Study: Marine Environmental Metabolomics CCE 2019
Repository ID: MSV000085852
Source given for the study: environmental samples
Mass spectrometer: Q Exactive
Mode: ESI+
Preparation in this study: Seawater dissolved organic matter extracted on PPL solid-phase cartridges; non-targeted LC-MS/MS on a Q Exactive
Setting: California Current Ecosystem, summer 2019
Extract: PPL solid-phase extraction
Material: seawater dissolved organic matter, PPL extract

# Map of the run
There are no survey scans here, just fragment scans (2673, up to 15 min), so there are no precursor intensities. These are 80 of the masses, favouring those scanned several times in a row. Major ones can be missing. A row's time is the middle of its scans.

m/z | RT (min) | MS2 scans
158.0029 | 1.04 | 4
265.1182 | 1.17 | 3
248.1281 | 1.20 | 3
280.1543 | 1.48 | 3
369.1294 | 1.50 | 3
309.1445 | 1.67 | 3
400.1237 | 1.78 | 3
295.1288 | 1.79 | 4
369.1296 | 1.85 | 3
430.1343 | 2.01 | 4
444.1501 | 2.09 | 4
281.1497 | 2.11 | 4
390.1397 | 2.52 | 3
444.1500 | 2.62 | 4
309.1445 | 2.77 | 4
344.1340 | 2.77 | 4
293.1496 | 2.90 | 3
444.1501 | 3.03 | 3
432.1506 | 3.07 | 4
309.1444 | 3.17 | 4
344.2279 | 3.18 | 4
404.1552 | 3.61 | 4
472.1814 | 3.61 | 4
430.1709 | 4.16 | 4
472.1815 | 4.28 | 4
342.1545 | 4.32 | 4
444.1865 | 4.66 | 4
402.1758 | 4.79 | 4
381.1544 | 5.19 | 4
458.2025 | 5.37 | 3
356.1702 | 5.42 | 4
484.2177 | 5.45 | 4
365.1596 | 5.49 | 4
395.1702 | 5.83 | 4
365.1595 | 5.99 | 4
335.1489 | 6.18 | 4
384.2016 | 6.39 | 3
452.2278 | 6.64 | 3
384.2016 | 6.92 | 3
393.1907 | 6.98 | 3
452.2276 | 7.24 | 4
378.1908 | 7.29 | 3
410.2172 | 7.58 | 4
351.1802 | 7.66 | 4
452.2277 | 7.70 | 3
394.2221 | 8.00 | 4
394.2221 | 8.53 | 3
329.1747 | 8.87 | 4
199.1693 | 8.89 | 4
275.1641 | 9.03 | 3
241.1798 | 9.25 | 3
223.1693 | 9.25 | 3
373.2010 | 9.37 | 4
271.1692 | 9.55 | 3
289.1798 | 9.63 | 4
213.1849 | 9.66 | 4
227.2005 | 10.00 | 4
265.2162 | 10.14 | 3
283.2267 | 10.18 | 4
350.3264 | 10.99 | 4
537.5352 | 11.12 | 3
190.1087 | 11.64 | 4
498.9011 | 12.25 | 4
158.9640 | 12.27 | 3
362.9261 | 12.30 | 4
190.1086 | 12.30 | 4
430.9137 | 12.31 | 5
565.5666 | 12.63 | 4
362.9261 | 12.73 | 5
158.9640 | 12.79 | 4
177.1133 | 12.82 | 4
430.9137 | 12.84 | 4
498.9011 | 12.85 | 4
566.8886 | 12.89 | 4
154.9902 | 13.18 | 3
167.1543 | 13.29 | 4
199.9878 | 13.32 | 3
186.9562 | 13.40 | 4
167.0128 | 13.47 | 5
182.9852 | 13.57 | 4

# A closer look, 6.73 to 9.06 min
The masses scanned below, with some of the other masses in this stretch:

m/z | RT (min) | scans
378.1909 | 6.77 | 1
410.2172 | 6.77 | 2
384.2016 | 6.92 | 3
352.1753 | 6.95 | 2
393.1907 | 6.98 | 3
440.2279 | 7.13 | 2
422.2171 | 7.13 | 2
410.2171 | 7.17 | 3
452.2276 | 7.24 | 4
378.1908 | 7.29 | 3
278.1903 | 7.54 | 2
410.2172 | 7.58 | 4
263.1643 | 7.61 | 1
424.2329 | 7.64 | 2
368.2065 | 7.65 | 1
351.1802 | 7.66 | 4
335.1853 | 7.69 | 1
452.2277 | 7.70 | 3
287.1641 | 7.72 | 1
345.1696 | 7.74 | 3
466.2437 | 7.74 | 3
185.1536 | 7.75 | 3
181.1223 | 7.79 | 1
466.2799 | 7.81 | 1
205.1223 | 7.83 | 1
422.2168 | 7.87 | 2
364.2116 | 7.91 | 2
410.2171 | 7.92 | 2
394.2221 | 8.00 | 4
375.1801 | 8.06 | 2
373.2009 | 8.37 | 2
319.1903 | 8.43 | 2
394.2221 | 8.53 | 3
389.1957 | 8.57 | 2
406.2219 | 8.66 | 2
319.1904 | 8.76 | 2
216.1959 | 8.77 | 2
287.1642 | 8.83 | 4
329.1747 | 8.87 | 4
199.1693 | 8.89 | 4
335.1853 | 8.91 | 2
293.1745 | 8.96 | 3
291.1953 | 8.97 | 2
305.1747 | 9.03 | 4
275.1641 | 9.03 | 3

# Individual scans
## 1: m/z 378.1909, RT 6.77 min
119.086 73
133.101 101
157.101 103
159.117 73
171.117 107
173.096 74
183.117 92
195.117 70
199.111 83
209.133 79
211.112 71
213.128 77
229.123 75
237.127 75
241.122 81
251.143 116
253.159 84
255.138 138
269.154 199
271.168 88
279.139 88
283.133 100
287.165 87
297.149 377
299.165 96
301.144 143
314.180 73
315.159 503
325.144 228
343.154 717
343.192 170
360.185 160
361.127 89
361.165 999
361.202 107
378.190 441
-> C20H28NO6+; most likely C20H24O6 as [M+NH4]+. No structure assigned. Confidence 0.97.

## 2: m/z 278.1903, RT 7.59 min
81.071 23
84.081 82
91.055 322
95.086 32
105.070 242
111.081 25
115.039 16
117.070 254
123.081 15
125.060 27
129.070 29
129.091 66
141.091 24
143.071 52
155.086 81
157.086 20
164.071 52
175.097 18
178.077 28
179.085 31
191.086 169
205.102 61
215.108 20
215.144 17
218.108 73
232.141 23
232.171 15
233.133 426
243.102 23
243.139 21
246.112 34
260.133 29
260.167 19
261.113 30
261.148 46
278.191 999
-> The ion is C20H24N+. Confidence 1.00.

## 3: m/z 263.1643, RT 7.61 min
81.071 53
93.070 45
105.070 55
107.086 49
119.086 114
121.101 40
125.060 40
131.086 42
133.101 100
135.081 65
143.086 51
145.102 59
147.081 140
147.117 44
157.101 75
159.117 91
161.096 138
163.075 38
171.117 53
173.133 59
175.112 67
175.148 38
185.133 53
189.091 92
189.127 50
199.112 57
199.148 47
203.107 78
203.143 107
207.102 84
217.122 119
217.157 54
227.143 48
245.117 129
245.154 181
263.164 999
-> The ion is C16H23O3+. Confidence 1.00.

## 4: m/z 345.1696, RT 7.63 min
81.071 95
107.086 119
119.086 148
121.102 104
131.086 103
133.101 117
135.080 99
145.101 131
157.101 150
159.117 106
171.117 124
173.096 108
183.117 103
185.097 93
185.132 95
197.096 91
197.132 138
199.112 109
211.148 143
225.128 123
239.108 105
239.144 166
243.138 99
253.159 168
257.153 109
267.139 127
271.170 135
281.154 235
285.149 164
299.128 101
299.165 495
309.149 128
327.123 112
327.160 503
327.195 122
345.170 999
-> The ion is C20H25O5+. Confidence 1.00.

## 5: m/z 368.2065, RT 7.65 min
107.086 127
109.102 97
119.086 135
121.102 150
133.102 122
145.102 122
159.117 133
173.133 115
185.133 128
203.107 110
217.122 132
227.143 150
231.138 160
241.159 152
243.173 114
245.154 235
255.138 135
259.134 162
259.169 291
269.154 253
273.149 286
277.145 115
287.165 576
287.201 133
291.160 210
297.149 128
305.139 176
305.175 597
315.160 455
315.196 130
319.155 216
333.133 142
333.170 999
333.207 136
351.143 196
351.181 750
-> C19H30NO6+; most likely C19H26O6 as [M+NH4]+. No structure assigned. Confidence 0.97.

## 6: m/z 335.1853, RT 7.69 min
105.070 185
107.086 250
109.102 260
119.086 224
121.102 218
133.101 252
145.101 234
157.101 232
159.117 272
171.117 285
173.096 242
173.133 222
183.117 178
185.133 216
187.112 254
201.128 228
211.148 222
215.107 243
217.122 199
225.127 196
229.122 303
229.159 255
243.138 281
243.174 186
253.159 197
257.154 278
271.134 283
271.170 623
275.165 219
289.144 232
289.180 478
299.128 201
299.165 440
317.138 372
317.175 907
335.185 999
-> The ion is C19H27O5+. Confidence 1.00.

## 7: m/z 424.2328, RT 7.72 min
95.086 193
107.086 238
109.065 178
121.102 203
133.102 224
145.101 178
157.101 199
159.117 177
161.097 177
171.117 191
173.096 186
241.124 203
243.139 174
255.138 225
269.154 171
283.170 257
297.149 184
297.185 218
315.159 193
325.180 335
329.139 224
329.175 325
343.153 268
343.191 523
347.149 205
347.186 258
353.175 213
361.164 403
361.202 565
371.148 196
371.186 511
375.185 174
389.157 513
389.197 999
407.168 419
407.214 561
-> C22H34NO7+; most likely C22H30O7 as [M+NH4]+. No structure assigned. Confidence 0.96.

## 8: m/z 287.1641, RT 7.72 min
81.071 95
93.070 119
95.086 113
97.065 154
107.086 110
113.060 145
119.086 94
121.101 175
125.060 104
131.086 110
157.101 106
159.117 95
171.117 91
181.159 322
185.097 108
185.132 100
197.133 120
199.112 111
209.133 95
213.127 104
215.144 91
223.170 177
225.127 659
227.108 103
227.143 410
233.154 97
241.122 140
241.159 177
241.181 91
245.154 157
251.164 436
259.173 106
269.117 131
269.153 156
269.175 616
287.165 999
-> The ion is C18H23O3+. Confidence 0.99.

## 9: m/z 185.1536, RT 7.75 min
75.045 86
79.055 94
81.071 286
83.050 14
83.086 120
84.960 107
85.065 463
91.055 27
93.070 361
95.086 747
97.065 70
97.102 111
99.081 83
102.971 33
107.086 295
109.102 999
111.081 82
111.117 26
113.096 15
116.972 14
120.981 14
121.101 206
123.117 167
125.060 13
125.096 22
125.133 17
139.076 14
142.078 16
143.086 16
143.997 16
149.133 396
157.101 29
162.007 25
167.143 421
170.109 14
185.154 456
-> C11H21O2+; most likely C11H20O2 as [M+H]+. No structure assigned. Confidence 0.90.

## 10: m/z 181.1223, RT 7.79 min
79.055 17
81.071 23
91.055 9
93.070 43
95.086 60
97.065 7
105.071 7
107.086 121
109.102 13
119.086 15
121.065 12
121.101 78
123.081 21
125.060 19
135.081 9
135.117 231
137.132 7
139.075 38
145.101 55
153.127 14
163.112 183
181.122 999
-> [M+H]+ of Dihydroactinidiolide (C11H16O2); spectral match. CC1(C)CCCC2(C)OC(=O)C=C12

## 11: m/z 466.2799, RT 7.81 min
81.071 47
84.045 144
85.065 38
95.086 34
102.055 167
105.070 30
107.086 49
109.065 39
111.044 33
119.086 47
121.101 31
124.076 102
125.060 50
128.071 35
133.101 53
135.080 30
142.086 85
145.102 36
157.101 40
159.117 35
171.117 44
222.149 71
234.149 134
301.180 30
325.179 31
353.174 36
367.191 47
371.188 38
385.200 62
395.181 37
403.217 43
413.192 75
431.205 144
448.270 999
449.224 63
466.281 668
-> The ion is C25H40NO7+. Confidence 1.00.

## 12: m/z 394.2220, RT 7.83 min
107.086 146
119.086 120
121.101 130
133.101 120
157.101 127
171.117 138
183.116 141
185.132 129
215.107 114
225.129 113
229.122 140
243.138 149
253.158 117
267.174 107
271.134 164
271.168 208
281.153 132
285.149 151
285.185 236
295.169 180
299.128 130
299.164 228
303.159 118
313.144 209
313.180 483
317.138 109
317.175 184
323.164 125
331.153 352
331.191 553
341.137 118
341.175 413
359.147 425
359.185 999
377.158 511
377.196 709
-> C21H32NO6+; most likely C21H28O6 as [M+NH4]+. No structure assigned. Confidence 0.98.

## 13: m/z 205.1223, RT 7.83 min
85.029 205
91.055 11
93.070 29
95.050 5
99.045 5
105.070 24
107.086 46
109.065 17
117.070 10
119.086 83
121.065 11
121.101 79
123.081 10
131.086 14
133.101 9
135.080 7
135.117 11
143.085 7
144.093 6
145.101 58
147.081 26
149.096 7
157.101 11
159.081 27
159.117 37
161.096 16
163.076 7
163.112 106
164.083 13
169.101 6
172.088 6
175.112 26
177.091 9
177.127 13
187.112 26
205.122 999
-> The ion is C13H17O2+. Confidence 1.00.

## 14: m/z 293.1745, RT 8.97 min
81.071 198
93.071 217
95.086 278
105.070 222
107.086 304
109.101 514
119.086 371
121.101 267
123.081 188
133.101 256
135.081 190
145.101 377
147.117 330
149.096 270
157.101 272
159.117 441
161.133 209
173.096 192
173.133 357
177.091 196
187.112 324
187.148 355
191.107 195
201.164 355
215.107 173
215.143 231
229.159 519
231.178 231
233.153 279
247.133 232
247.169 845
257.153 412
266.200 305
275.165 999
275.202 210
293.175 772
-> The ion is C17H25O4+. Confidence 1.00.

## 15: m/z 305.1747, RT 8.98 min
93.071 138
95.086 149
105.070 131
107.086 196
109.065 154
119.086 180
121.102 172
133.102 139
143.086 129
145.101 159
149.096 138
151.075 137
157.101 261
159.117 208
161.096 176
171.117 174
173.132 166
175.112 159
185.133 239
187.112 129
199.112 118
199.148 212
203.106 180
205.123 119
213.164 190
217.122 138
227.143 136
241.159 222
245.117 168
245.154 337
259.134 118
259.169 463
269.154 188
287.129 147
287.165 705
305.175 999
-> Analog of parthenolide (C=C1C(=O)OC2C1CCC(C)=CCCC1(C)OC21); mass difference +56.0262, +C3H4O. So [M+H]+ of C18H24O4. The formula is firmer than the structure.

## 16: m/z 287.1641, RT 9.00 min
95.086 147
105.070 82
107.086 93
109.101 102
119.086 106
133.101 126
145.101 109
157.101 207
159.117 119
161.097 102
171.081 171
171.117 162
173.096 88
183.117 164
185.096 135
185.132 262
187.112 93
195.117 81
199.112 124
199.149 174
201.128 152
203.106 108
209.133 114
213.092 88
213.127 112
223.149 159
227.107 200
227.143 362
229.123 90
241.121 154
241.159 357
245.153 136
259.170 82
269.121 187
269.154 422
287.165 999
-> The ion is C18H23O3+. Confidence 0.99.

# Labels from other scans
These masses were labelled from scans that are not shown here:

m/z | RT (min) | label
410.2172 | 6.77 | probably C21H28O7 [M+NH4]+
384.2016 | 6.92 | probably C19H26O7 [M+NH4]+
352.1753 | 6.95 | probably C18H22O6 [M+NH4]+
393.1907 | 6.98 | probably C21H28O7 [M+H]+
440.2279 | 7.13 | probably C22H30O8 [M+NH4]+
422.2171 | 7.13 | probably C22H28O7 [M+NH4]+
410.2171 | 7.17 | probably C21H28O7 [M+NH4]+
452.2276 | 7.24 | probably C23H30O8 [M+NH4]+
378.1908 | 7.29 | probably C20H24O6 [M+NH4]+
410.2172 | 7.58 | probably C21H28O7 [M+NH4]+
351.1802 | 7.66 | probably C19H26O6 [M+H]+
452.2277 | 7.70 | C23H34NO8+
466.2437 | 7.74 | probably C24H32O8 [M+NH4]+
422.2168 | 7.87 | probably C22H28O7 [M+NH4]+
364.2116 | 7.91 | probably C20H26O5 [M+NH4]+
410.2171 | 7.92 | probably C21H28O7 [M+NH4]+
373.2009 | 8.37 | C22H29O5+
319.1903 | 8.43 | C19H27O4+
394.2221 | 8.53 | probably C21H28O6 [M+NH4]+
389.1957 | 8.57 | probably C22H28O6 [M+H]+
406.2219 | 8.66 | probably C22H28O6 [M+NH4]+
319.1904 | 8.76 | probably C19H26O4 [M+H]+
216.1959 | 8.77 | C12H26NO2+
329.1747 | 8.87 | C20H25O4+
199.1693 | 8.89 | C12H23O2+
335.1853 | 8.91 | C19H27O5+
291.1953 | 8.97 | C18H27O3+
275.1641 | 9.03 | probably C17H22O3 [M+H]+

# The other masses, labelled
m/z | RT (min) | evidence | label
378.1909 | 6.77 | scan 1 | probably C20H24O6 [M+NH4]+
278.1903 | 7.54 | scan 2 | C20H24N+
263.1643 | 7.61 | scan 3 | C16H23O3+
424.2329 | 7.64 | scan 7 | probably C22H30O7 [M+NH4]+
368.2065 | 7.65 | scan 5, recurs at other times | probably C19H26O6 [M+NH4]+ (perhaps background, or a peak's tail)
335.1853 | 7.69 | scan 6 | C19H27O5+
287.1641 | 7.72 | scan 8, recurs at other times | C18H23O3+ (perhaps background, or a peak's tail)
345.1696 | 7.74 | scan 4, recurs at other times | C20H25O5+ (perhaps background, or a peak's tail)
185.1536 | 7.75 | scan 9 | probably C11H20O2 [M+H]+
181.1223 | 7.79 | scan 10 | putatively Dihydroactinidiolide, C11H16O2 [M+H]+
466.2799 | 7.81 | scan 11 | C25H40NO7+
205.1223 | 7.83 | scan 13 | C13H17O2+
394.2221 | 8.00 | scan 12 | probably C21H28O6 [M+NH4]+
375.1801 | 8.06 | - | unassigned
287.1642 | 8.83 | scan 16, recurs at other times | C18H23O3+ (perhaps background, or a peak's tail)
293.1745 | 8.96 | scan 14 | C17H25O4+
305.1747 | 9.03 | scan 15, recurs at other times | probably C18H24O4 [M+H]+ (perhaps background, or a peak's tail)